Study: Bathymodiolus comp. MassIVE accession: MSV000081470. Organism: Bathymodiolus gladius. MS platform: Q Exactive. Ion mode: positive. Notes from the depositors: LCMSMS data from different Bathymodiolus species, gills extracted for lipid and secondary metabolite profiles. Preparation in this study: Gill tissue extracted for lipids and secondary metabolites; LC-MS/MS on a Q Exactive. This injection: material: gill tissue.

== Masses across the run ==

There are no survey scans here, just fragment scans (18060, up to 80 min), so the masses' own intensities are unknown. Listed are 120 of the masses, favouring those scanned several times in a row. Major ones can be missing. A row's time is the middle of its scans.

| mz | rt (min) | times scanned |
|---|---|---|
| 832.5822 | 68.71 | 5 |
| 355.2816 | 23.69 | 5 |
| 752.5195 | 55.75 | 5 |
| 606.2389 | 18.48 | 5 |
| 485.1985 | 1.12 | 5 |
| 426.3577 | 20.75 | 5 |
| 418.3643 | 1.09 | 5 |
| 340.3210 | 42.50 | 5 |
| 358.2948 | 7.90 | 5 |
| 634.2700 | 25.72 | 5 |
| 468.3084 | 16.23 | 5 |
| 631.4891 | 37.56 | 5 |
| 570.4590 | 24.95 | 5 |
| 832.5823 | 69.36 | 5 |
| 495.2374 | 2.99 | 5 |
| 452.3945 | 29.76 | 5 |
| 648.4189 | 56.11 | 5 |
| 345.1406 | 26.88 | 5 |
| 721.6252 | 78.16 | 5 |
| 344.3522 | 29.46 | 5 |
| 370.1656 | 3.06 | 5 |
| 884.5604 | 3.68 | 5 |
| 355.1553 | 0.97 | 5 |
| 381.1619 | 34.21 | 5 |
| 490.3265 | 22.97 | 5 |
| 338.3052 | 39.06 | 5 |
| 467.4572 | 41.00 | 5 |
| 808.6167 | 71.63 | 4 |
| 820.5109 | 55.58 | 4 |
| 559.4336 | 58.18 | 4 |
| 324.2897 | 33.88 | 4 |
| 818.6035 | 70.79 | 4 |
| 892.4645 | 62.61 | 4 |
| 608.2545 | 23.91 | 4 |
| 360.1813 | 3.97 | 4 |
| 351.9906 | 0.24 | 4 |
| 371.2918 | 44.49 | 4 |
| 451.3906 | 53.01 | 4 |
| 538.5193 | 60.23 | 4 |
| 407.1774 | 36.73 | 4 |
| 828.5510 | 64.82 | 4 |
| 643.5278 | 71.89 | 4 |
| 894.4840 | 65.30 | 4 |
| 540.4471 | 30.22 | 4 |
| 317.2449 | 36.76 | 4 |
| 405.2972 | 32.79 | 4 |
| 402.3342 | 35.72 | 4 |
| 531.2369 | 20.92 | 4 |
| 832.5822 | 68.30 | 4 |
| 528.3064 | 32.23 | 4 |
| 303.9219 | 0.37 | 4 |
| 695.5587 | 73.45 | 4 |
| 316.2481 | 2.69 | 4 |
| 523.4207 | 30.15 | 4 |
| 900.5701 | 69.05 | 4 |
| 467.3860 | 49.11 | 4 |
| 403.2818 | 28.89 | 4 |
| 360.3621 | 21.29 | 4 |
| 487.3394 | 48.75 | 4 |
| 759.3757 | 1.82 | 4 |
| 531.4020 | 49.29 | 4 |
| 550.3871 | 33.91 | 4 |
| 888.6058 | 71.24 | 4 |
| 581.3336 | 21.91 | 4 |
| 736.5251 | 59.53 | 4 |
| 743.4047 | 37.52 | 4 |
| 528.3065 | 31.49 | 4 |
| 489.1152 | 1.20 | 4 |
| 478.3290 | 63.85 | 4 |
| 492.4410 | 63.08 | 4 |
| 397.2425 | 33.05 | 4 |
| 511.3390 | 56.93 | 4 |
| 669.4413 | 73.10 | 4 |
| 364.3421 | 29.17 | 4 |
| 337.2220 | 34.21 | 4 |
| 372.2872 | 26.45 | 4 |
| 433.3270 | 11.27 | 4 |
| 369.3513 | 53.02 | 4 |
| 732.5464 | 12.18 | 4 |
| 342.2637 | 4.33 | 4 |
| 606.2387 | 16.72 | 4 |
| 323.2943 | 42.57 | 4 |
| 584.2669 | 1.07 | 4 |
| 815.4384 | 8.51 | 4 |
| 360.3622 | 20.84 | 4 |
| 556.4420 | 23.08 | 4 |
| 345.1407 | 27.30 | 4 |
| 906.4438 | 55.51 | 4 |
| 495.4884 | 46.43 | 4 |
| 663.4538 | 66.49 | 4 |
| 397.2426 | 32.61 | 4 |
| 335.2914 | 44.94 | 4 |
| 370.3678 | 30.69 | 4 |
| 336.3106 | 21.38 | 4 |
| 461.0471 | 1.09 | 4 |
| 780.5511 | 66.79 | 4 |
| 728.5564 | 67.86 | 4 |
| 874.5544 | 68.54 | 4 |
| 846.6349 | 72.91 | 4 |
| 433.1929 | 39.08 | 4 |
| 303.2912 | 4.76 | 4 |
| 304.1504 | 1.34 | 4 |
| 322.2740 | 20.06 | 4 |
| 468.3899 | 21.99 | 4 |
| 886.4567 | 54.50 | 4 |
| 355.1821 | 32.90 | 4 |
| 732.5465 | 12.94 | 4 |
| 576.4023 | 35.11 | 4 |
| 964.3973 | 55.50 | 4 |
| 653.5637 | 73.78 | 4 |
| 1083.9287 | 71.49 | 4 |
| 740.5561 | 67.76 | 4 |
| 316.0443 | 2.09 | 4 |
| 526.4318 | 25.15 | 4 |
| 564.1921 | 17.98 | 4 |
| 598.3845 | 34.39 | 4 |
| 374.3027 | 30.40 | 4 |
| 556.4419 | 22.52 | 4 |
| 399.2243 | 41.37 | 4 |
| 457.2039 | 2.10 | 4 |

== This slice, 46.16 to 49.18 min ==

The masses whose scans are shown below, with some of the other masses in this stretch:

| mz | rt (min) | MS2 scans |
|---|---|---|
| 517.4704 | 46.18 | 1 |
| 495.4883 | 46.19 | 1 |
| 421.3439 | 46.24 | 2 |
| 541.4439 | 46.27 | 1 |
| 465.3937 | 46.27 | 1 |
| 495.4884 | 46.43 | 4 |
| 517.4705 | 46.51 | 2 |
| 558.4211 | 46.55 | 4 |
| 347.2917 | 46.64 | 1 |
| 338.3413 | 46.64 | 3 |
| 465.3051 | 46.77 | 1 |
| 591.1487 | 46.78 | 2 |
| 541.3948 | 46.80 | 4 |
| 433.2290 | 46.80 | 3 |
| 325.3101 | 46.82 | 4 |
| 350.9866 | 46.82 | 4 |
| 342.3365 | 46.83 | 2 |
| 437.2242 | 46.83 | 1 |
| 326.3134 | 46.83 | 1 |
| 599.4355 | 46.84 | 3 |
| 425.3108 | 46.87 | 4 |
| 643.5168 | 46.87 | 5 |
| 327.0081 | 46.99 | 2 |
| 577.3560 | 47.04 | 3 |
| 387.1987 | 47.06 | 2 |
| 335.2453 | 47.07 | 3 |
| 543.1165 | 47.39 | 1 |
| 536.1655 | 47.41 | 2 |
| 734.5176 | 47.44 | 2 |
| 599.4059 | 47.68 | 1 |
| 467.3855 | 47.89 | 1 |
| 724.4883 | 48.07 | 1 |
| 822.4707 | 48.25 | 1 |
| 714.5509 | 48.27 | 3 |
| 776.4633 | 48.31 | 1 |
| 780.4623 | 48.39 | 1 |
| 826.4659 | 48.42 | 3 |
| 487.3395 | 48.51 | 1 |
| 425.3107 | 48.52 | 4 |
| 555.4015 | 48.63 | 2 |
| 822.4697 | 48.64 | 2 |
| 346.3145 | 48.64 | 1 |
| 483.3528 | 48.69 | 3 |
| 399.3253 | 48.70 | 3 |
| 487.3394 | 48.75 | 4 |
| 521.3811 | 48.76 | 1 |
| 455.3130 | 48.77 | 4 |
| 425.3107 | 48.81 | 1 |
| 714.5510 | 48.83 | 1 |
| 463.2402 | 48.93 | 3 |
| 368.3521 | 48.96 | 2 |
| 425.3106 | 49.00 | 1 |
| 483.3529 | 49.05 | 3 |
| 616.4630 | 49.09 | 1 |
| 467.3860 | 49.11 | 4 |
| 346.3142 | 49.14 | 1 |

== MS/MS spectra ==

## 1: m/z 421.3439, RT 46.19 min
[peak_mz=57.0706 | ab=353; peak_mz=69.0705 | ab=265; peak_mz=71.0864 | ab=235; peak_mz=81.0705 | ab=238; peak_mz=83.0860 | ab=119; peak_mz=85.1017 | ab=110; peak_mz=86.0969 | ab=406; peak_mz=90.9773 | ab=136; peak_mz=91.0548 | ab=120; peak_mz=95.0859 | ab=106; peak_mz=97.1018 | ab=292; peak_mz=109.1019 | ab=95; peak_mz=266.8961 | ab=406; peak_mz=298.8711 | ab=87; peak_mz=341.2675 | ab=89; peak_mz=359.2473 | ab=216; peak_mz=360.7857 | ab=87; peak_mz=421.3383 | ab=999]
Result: Low-mass fragments fit 109.1019 C8H13+, 97.1018 C7H13+, 95.0859 C7H11+, 91.0548 C7H7+, 86.0969 C5H12N+, 85.1017 C6H13+, 83.0860 C6H11+, 81.0705 C6H9+, 69.0705 C5H9+. Formula: undetermined. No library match.

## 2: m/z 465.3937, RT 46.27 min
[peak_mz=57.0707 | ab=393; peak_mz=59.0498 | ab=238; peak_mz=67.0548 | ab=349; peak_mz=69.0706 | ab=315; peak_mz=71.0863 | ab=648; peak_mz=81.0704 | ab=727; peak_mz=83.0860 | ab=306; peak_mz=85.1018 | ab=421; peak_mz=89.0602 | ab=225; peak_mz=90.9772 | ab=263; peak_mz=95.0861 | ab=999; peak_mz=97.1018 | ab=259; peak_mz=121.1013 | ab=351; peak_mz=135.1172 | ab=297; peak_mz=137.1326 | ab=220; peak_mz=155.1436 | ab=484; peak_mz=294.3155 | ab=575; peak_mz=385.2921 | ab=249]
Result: C29H53O4+; most likely C29H54O5 as [M+H-H2O]+. No structure assigned. (p = 0.91).
Annotated peaks: m/z 155.1436 C10H19O+; m/z 137.1326 C10H17+; m/z 135.1172 C10H15+; m/z 121.1013 C9H13+; m/z 97.1018 C7H13+; m/z 95.0861 C7H11+; m/z 85.1018 C6H13+; m/z 83.0860 C6H11+; m/z 81.0704 C6H9+; m/z 71.0863 C5H11+; m/z 69.0706 C5H9+; m/z 67.0548 C5H7+; m/z 59.0498 C3H7O+; m/z 57.0707 C4H9+

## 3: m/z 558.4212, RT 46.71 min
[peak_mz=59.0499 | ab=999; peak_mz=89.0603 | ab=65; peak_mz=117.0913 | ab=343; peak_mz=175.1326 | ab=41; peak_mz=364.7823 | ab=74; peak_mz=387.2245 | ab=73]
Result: [M+NH4]+ of C27H56O10; best candidate, uncertain: PPG (9), CC(O)COC(C)COC(C)COC(C)COC(C)COC(C)COC(C)COC(C)COC(C)CO. (p = 0.57). Class: Organooxygen compounds.
Annotated peaks: m/z 387.2245 C16H35O10+; m/z 175.1326 C9H19O3+; m/z 117.0913 C6H13O2+; m/z 89.0603 C4H9O2+; m/z 59.0499 C3H7O+
Chance of each structure for C27H56O10 [M+NH4]+: 57% PPG (9), CC(O)COC(C)COC(C)COC(C)COC(C)COC(C)COC(C)COC(C)COC(C)CO; 43% other

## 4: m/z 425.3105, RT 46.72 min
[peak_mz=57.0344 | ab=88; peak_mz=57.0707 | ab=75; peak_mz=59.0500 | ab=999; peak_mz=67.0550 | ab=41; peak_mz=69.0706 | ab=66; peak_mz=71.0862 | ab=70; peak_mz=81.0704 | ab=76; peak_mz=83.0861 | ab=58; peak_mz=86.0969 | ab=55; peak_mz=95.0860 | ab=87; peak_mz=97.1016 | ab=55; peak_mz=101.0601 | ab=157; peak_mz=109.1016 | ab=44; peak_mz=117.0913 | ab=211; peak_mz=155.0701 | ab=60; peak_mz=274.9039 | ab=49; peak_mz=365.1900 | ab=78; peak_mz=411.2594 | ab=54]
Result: Likely PPG (7), CC(O)COC(C)COC(C)COC(C)COC(C)COC(C)COC(C)CO or a close isomer (C21H44O8, [M+H]+). (p = 0.88). Class: Organooxygen compounds.
Annotated peaks: m/z 155.0701 C8H11O3+; m/z 117.0913 C6H13O2+; m/z 109.1016 C8H13+; m/z 101.0601 C5H9O2+; m/z 97.1016 C7H13+; m/z 95.0860 C7H11+; m/z 83.0861 C6H11+; m/z 81.0704 C6H9+; m/z 71.0862 C5H11+; m/z 69.0706 C5H9+; m/z 67.0550 C5H7+; m/z 59.0500 C3H7O+; m/z 57.0707 C4H9+; m/z 57.0344 C3H5O+
Chance of each structure for C21H44O8 [M+H]+: 25% PPG (7), CC(O)COC(C)COC(C)COC(C)COC(C)COC(C)COC(C)CO; 6% CC(O)COCC(C)OCC(C)OCC(C)OCC(C)OCC(C)OCC(C)O; 69% other

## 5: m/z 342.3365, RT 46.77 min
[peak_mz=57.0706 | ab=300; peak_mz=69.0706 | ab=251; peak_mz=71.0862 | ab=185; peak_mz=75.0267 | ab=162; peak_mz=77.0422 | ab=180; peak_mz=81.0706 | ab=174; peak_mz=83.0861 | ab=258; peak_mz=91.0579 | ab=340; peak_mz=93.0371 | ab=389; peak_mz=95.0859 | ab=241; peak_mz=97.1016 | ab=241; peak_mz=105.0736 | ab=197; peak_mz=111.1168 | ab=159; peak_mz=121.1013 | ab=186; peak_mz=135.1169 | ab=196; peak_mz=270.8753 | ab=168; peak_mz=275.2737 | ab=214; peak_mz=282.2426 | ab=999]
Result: Composition C21H44NO2+; not identified further. This ion alone may not settle the call.

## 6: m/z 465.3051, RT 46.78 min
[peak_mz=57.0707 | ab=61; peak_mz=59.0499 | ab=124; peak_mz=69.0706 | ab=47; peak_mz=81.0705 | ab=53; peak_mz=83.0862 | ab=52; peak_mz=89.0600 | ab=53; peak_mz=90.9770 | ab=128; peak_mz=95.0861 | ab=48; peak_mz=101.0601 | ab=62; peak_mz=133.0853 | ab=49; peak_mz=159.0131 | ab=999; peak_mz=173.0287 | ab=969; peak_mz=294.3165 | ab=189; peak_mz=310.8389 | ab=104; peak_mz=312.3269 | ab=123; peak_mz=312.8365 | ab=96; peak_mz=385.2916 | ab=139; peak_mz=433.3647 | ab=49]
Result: Low-mass fragments fit 101.0601 C5H9O2+, 89.0600 C4H9O2+, 83.0862 C6H11+, 81.0705 C6H9+. Formula: undetermined. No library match.

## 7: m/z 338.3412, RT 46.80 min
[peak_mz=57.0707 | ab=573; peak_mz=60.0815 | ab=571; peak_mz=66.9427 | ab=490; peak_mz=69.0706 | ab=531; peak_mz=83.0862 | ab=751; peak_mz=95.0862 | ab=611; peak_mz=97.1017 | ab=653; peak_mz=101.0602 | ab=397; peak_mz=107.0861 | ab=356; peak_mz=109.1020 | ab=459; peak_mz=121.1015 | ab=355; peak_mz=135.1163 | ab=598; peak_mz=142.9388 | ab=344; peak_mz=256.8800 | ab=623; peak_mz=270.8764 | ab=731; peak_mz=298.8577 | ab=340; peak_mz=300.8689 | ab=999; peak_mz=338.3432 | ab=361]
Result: Composition C22H44NO+; not identified further. (p = 0.99).
Annotated peaks: m/z 338.3432 C22H44NO+ (precursor); m/z 121.1015 C9H13+; m/z 109.1020 C8H13+; m/z 107.0861 C8H11+; m/z 97.1017 C7H13+; m/z 95.0862 C7H11+; m/z 83.0862 C6H11+; m/z 69.0706 C5H9+; m/z 60.0815 C3H10N+; m/z 57.0707 C4H9+

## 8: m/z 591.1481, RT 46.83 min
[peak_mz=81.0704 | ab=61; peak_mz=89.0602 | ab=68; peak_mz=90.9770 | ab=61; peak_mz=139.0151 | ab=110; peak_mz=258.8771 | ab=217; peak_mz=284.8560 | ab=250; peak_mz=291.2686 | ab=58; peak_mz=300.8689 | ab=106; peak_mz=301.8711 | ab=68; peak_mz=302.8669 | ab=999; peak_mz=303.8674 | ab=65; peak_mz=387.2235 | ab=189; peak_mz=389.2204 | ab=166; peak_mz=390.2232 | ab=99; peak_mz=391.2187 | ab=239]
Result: Low-mass fragments fit 89.0602 C4H9O2+, 81.0704 C6H9+. Formula: undetermined. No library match.

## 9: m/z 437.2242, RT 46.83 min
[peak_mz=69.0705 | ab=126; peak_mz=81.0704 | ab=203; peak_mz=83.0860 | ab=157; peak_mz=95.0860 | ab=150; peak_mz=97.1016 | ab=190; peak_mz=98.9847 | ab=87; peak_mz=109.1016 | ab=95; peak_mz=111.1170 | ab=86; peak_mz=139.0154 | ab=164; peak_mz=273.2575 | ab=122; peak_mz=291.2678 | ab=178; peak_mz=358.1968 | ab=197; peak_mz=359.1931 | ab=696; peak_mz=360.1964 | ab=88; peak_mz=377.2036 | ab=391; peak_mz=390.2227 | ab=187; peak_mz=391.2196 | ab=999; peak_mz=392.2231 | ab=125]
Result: Neutral losses: CH2O2 to 391.2196, C2H4O2 to 377.2036. Low-mass fragments fit 111.1170 C8H15+, 109.1016 C8H13+, 97.1016 C7H13+, 95.0860 C7H11+, 83.0860 C6H11+, 81.0704 C6H9+, 69.0705 C5H9+. Formula: undetermined. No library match.

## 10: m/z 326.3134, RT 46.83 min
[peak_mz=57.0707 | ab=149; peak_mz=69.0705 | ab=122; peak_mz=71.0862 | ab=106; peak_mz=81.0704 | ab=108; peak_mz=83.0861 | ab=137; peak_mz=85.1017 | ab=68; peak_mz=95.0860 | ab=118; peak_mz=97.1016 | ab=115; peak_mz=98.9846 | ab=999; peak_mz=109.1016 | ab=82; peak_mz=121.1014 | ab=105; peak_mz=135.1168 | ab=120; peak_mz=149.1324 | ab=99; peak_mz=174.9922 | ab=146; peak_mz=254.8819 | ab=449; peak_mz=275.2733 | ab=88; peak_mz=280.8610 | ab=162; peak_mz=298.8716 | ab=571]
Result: Composition C21H41O2+; not identified further. What was isolated is the M+1 isotope of that ion.

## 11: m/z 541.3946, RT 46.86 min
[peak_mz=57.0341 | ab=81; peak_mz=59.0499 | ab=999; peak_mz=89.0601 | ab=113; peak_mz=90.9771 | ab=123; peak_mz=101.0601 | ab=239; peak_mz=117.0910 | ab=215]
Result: [M+H]+ of C27H56O10; best candidate, uncertain: PPG (9), CC(O)COC(C)COC(C)COC(C)COC(C)COC(C)COC(C)COC(C)COC(C)CO. (p = 0.62). Class: Organooxygen compounds.
Annotated peaks: m/z 117.0910 C6H13O2+; m/z 101.0601 C5H9O2+; m/z 89.0601 C4H9O2+; m/z 59.0499 C3H7O+; m/z 57.0341 C3H5O+
Chance of each structure for C27H56O10 [M+H]+: 62% PPG (9), CC(O)COC(C)COC(C)COC(C)COC(C)COC(C)COC(C)COC(C)COC(C)CO; 38% other

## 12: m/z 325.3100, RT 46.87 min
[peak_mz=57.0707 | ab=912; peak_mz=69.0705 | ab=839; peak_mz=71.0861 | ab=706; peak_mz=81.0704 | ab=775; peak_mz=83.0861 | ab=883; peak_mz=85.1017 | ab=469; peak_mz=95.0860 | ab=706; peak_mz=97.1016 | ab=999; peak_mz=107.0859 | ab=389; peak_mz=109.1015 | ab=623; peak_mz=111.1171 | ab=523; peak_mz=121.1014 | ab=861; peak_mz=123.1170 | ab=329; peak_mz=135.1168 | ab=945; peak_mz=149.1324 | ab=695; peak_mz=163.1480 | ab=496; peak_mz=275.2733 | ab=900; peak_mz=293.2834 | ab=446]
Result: [M+H-H2O]+ of C21H42O3; a weak lead is methyl 7-hydroxyicosanoate, CCCCCCCCCCCCCC(O)CCCCCC(=O)OC or something close to it. (p = 0.51).
Annotated peaks: m/z 275.2733 C20H35+; m/z 163.1480 C12H19+; m/z 149.1324 C11H17+; m/z 135.1168 C10H15+; m/z 123.1170 C9H15+; m/z 121.1014 C9H13+; m/z 111.1171 C8H15+; m/z 109.1015 C8H13+; m/z 107.0859 C8H11+; m/z 97.1016 C7H13+; m/z 95.0860 C7H11+; m/z 85.1017 C6H13+; m/z 83.0861 C6H11+; m/z 81.0704 C6H9+; m/z 71.0861 C5H11+; m/z 69.0705 C5H9+; m/z 57.0707 C4H9+

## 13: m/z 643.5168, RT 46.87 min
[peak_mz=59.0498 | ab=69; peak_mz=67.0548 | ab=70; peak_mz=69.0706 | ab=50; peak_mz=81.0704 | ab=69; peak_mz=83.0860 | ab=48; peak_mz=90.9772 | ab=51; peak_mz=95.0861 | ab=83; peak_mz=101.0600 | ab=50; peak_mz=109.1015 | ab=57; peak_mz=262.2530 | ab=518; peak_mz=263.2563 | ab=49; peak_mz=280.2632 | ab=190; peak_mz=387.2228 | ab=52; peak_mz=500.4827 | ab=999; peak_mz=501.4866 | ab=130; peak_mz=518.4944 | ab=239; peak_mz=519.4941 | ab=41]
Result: [M+H]+ of C36H71N2O5P; a weak lead is CCCCCCCCCC=CCCC=CC(O)C(COP(=O)(O)CCN)NC(=O)CCCCCCCCCCCCCCC or something close to it. (p = 0.52).
Annotated peaks: m/z 518.4944 C34H64NO2+; m/z 500.4827 C34H62NO+; m/z 262.2530 C18H32N+; m/z 109.1015 C8H13+; m/z 101.0600 C5H9O2+; m/z 95.0861 C7H11+; m/z 83.0860 C6H11+; m/z 81.0704 C6H9+; m/z 69.0706 C5H9+; m/z 67.0548 C5H7+; m/z 59.0498 C3H7O+
Chance of each structure for C36H71N2O5P [M+H]+: 38% CCCCCCCCCC=CCCC=CC(O)C(COP(=O)(O)CCN)NC(=O)CCCCCCCCCCCCCCC; 62% other

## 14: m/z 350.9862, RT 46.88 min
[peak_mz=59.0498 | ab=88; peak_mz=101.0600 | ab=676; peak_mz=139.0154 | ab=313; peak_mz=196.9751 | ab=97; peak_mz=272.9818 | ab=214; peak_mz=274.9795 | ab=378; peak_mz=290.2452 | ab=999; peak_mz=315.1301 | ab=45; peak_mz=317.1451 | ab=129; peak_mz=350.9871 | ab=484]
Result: Low-mass fragments fit 101.0600 C5H9O2+, 59.0498 C3H7O+. Formula: undetermined. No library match.

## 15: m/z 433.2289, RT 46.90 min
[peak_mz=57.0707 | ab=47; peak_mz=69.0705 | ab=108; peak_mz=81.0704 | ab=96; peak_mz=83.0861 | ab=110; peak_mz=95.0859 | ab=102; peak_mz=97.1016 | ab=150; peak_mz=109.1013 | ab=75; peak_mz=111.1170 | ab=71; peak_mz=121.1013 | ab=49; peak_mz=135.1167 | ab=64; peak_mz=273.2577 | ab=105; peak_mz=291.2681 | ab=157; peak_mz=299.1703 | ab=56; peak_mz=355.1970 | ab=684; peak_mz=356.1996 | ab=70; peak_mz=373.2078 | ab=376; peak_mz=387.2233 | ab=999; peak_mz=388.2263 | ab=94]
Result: Low-mass fragments fit 111.1170 C8H15+, 109.1013 C8H13+, 97.1016 C7H13+, 95.0859 C7H11+, 83.0861 C6H11+, 81.0704 C6H9+, 69.0705 C5H9+. Tentative formulas, best first: C17H37O12+ 0.10. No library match.

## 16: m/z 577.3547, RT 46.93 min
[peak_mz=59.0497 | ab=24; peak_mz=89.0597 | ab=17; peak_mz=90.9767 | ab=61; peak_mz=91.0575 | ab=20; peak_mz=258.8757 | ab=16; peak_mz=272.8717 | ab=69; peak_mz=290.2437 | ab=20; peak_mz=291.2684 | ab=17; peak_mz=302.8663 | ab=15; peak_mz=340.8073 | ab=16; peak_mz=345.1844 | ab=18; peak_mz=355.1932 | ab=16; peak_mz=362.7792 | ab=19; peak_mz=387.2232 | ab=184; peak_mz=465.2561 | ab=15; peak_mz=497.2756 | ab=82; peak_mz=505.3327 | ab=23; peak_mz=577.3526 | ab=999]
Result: Low-mass fragments fit 89.0597 C4H9O2+, 59.0497 C3H7O+. Formula: undetermined. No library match.

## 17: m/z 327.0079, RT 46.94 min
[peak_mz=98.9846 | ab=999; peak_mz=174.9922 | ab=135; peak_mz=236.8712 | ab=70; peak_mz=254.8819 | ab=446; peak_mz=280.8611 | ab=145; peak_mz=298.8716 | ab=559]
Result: Tentative composition C9H19Cl3O4P+. Much of the strong signal is not assigned to this ion.

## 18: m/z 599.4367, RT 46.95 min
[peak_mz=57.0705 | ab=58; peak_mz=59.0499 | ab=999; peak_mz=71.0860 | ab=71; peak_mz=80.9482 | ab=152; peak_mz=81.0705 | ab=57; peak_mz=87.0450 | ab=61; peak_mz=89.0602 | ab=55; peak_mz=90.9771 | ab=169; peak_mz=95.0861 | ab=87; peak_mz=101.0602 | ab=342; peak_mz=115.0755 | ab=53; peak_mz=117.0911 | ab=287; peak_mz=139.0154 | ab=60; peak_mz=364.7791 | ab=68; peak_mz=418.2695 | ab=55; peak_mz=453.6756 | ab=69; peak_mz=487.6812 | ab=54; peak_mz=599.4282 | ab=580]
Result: Low-mass fragments fit 117.0911 C6H13O2+, 115.0755 C6H11O2+, 101.0602 C5H9O2+, 95.0861 C7H11+, 89.0602 C4H9O2+, 81.0705 C6H9+, 71.0860 C5H11+, 57.0705 C4H9+. Formula: undetermined. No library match.

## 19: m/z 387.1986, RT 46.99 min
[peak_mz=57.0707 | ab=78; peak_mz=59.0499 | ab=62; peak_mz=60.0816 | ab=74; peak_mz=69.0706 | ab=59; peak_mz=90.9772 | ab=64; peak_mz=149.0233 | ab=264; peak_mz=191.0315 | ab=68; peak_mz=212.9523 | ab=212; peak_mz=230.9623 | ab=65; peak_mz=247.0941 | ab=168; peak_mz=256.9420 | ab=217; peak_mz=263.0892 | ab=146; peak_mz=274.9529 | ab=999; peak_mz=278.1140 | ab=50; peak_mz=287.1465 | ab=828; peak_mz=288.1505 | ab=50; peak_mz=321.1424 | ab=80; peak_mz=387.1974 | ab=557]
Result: Low-mass fragments fit 149.0233 C8H5O3+, 69.0706 C5H9+. Formula: undetermined. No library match.

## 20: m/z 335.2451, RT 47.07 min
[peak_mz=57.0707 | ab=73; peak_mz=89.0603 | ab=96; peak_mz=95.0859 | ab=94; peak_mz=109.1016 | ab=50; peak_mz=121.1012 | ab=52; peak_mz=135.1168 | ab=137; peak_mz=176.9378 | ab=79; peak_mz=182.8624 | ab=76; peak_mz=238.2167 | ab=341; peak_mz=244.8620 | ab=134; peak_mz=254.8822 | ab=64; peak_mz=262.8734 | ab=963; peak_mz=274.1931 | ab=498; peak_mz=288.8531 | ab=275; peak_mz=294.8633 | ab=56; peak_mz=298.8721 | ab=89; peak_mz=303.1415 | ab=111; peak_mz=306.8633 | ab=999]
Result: Low-mass fragments fit 135.1168 C10H15+, 121.1012 C9H13+, 109.1016 C8H13+, 95.0859 C7H11+, 89.0603 C4H9O2+. Formula: undetermined. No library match.

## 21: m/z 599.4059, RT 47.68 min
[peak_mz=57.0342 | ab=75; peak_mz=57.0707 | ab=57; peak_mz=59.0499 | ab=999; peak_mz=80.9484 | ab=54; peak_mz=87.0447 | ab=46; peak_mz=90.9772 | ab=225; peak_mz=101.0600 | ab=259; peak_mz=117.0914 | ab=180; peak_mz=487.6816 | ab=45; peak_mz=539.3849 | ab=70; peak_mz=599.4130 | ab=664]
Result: Low-mass fragments fit 117.0914 C6H13O2+, 101.0600 C5H9O2+. Formula: undetermined. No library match.

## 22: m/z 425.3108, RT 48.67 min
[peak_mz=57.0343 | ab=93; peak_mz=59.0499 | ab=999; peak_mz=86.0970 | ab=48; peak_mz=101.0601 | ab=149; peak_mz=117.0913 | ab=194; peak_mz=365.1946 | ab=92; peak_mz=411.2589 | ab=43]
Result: PPG (7), CC(O)COC(C)COC(C)COC(C)COC(C)COC(C)COC(C)CO or a close isomer (C21H44O8, [M+H]+). (p = 0.91).
Annotated peaks: m/z 117.0913 C6H13O2+; m/z 101.0601 C5H9O2+; m/z 59.0499 C3H7O+; m/z 57.0343 C3H5O+
Chance of each structure for C21H44O8 [M+H]+: 47% PPG (7), CC(O)COC(C)COC(C)COC(C)COC(C)COC(C)COC(C)CO; 53% other

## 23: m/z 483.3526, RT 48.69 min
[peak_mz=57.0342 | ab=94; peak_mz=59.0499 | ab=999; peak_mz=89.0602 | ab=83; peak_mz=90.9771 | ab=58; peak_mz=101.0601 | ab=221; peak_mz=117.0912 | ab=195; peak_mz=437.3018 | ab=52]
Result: PPG (8), CC(O)COC(C)COC(C)COC(C)COC(C)COC(C)COC(C)COC(C)CO or a close isomer (C24H50O9, [M+H]+). (p = 0.94). Class: Organooxygen compounds.
Annotated peaks: m/z 117.0912 C6H13O2+; m/z 101.0601 C5H9O2+; m/z 89.0602 C4H9O2+; m/z 59.0499 C3H7O+; m/z 57.0342 C3H5O+
Chance of each structure for C24H50O9 [M+H]+: 43% PPG (8), CC(O)COC(C)COC(C)COC(C)COC(C)COC(C)COC(C)COC(C)CO; 57% other

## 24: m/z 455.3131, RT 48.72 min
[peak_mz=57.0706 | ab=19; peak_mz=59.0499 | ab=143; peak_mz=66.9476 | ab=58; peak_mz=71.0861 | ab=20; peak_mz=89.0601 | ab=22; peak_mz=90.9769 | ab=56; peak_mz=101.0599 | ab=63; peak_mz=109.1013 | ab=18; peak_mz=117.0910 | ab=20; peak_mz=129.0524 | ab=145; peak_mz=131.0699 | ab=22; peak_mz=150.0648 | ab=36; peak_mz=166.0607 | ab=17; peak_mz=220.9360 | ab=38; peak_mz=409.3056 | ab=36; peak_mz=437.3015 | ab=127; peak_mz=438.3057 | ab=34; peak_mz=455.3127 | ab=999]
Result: Composition C27H44NaO4+; not identified further. This ion alone may not settle the call. (p = 0.92).
Annotated peaks: m/z 455.3127 C27H44NaO4+ (precursor); m/z 131.0699 C6H11O3+; m/z 129.0524 C4H10NaO3+; m/z 117.0910 C6H13O2+; m/z 109.1013 C8H13+; m/z 101.0599 C5H9O2+; m/z 71.0861 C5H11+; m/z 59.0499 C3H7O+; m/z 57.0706 C4H9+

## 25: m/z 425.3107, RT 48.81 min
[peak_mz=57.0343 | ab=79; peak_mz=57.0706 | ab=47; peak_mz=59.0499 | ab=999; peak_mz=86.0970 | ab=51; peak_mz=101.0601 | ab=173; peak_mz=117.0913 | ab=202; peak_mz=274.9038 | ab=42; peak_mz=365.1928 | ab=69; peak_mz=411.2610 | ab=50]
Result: PPG (7), CC(O)COC(C)COC(C)COC(C)COC(C)COC(C)COC(C)CO or a close isomer (C21H44O8, [M+H]+). (p = 0.91). Class: Organooxygen compounds.
Annotated peaks: m/z 117.0913 C6H13O2+; m/z 101.0601 C5H9O2+; m/z 59.0499 C3H7O+; m/z 57.0706 C4H9+; m/z 57.0343 C3H5O+
Chance of each structure for C21H44O8 [M+H]+: 47% PPG (7), CC(O)COC(C)COC(C)COC(C)COC(C)COC(C)COC(C)CO; 53% other

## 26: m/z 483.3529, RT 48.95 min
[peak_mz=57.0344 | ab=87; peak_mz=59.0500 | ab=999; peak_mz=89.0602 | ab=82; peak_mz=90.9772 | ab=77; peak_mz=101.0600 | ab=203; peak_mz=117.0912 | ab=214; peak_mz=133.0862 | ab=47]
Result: PPG (8), CC(O)COC(C)COC(C)COC(C)COC(C)COC(C)COC(C)COC(C)CO or a close isomer (C24H50O9, [M+H]+). (p = 0.94). Class: Organooxygen compounds.
Annotated peaks: m/z 133.0862 C6H13O3+; m/z 117.0912 C6H13O2+; m/z 101.0600 C5H9O2+; m/z 89.0602 C4H9O2+; m/z 59.0500 C3H7O+; m/z 57.0344 C3H5O+
Chance of each structure for C24H50O9 [M+H]+: 43% PPG (8), CC(O)COC(C)COC(C)COC(C)COC(C)COC(C)COC(C)COC(C)CO; 57% other

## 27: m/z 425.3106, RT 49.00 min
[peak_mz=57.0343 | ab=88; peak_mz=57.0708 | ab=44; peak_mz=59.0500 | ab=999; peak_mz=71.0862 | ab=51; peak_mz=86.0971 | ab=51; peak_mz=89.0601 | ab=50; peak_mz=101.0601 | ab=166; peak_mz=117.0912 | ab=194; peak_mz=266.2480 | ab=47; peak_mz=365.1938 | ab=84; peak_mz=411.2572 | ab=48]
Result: PPG (7), CC(O)COC(C)COC(C)COC(C)COC(C)COC(C)COC(C)CO or a close isomer (C21H44O8, [M+H]+). (p = 0.92).
Annotated peaks: m/z 117.0912 C6H13O2+; m/z 101.0601 C5H9O2+; m/z 89.0601 C4H9O2+; m/z 71.0862 C5H11+; m/z 59.0500 C3H7O+; m/z 57.0708 C4H9+; m/z 57.0343 C3H5O+
Chance of each structure for C21H44O8 [M+H]+: 47% PPG (7), CC(O)COC(C)COC(C)COC(C)COC(C)COC(C)COC(C)CO; 53% other

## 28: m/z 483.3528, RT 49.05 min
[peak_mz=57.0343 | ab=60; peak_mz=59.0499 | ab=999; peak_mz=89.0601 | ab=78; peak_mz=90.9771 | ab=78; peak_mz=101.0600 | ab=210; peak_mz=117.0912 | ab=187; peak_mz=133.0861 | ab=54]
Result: PPG (8), CC(O)COC(C)COC(C)COC(C)COC(C)COC(C)COC(C)COC(C)CO or a close isomer (C24H50O9, [M+H]+). (p = 0.94). Class: Organooxygen compounds.
Annotated peaks: m/z 133.0861 C6H13O3+; m/z 117.0912 C6H13O2+; m/z 101.0600 C5H9O2+; m/z 89.0601 C4H9O2+; m/z 59.0499 C3H7O+; m/z 57.0343 C3H5O+
Chance of each structure for C24H50O9 [M+H]+: 43% PPG (8), CC(O)COC(C)COC(C)COC(C)COC(C)COC(C)COC(C)COC(C)CO; 57% other

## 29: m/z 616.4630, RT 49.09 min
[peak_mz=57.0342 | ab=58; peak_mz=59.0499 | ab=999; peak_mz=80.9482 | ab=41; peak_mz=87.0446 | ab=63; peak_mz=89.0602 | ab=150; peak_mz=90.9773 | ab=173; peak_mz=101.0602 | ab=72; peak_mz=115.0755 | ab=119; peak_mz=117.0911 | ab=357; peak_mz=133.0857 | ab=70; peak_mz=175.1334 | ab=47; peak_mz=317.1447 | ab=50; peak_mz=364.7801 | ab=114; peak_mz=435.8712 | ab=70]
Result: PPG (10), CC(O)COC(C)COC(C)COC(C)COC(C)COC(C)COC(C)COC(C)COC(C)COC(C)CO or a close isomer (C30H62O11, [M+NH4]+). (p = 0.91).
Annotated peaks: m/z 317.1447 C11H25O10+; m/z 175.1334 C9H19O3+; m/z 133.0857 C6H13O3+; m/z 117.0911 C6H13O2+; m/z 115.0755 C6H11O2+; m/z 101.0602 C5H9O2+; m/z 89.0602 C4H9O2+; m/z 87.0446 C4H7O2+; m/z 59.0499 C3H7O+; m/z 57.0342 C3H5O+
Chance of each structure for C30H62O11 [M+NH4]+: 29% PPG (10), CC(O)COC(C)COC(C)COC(C)COC(C)COC(C)COC(C)COC(C)COC(C)COC(C)CO; 71% other

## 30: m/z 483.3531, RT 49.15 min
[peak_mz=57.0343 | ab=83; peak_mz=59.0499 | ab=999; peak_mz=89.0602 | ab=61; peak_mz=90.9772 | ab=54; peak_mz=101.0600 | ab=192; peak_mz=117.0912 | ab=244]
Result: PPG (8), CC(O)COC(C)COC(C)COC(C)COC(C)COC(C)COC(C)COC(C)CO or a close isomer (C24H50O9, [M+H]+). (p = 0.95). Class: Organooxygen compounds.
Annotated peaks: m/z 117.0912 C6H13O2+; m/z 101.0600 C5H9O2+; m/z 89.0602 C4H9O2+; m/z 59.0499 C3H7O+; m/z 57.0343 C3H5O+
Chance of each structure for C24H50O9 [M+H]+: 44% PPG (8), CC(O)COC(C)COC(C)COC(C)COC(C)COC(C)COC(C)COC(C)CO; 56% other

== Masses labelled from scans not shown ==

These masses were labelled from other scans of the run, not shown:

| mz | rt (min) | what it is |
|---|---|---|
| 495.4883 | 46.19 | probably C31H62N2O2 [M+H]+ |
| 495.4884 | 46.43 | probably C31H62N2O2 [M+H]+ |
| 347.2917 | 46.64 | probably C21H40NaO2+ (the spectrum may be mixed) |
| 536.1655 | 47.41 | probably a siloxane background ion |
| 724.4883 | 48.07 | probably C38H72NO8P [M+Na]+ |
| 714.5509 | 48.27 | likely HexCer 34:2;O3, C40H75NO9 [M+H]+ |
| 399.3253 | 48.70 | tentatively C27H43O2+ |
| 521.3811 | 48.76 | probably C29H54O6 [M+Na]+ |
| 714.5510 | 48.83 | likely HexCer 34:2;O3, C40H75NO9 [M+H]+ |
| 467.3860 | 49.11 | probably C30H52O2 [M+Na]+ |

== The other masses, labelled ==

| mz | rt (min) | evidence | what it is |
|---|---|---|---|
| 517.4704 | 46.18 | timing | probably [M+Na]+ of the molecule that gives 495.4883 (C31H62N2O2) |
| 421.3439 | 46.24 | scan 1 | no label |
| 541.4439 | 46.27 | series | likely a PEG-type polymer or detergent, in a series 44.026 Da apart in neutral mass |
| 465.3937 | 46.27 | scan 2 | probably C29H54O5 [M+H-H2O]+ |
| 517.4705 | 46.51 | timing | probably [M+Na]+ of the molecule that gives 495.4884 (C31H62N2O2) |
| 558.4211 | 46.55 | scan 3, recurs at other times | tentatively PPG (9), C27H56O10 [M+NH4]+, usually a lab contaminant (perhaps background, or a peak's tail) |
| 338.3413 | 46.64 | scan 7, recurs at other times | C22H44NO+ (perhaps background, or a peak's tail) |
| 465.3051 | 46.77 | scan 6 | no label |
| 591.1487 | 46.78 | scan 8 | no label |
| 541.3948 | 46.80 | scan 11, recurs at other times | tentatively PPG (9), C27H56O10 [M+H]+, usually a lab contaminant (perhaps background, or a peak's tail) |
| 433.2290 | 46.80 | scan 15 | no label |
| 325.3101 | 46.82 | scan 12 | tentatively methyl 7-hydroxyicosanoate or an isomer, C21H42O3 [M+H-H2O]+ |
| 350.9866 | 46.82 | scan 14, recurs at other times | no label (perhaps background, or a peak's tail) |
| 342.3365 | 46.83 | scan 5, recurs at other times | probably C21H44NO2+ (perhaps background, or a peak's tail) |
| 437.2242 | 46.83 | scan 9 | no label |
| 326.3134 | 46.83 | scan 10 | perhaps an isotope peak of C21H41O2+ |
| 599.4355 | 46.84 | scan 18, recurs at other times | no label (perhaps background, or a peak's tail) |
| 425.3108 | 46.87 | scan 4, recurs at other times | likely PPG (7) or an isomer, C21H44O8 [M+H]+, usually a lab contaminant (perhaps background, or a peak's tail) |
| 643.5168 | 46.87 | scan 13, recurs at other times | tentatively CCCCCCCCCC=CCCC=CC(O)C(COP(=O)(O)CCN)NC(=O)CCCCCCCCCCCCCCC or an isomer, C36H71N2O5P [M+H]+ (perhaps background, or a peak's tail) |
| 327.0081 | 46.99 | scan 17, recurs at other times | tentatively C9H19Cl3O4P+ (the spectrum may be mixed) (perhaps background, or a peak's tail) |
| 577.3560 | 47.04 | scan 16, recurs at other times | no label (perhaps background, or a peak's tail) |
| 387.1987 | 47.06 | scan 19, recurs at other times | no label (perhaps background, or a peak's tail) |
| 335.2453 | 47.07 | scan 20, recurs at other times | no label (perhaps background, or a peak's tail) |
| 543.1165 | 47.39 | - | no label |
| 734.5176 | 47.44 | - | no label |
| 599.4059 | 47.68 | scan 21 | no label |
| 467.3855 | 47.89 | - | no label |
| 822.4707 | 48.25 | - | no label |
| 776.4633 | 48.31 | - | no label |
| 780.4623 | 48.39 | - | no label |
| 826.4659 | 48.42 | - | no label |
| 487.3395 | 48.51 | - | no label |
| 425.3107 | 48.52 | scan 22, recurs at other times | PPG (7) or an isomer, C21H44O8 [M+H]+, usually a lab contaminant (perhaps background, or a peak's tail) |
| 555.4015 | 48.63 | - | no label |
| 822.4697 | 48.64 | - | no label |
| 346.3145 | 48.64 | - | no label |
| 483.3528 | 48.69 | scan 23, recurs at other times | PPG (8) or an isomer, C24H50O9 [M+H]+, usually a lab contaminant (perhaps background, or a peak's tail) |
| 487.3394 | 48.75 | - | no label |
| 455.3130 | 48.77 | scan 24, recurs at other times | probably C27H44NaO4+ (perhaps background, or a peak's tail) |
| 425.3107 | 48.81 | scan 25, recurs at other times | PPG (7) or an isomer, C21H44O8 [M+H]+, usually a lab contaminant (perhaps background, or a peak's tail) |
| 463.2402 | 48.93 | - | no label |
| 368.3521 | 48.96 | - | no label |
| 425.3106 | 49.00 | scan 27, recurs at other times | PPG (7) or an isomer, C21H44O8 [M+H]+, usually a lab contaminant (perhaps background, or a peak's tail) |
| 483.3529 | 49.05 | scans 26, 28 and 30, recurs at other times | PPG (8) or an isomer, C24H50O9 [M+H]+, usually a lab contaminant (perhaps background, or a peak's tail) |
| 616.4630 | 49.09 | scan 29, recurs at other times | PPG (10) or an isomer, C30H62O11 [M+NH4]+, usually a lab contaminant (perhaps background, or a peak's tail) |
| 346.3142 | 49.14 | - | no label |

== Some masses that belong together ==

- At 46.19 min, 2 masses probably come from one molecule, C31H62N2O2: 495.4883 [M+H]+ and 517.4704 [M+Na]+.
- At 46.43 min, 2 masses probably come from one molecule, C31H62N2O2: 495.4884 [M+H]+ and 517.4705 [M+Na]+.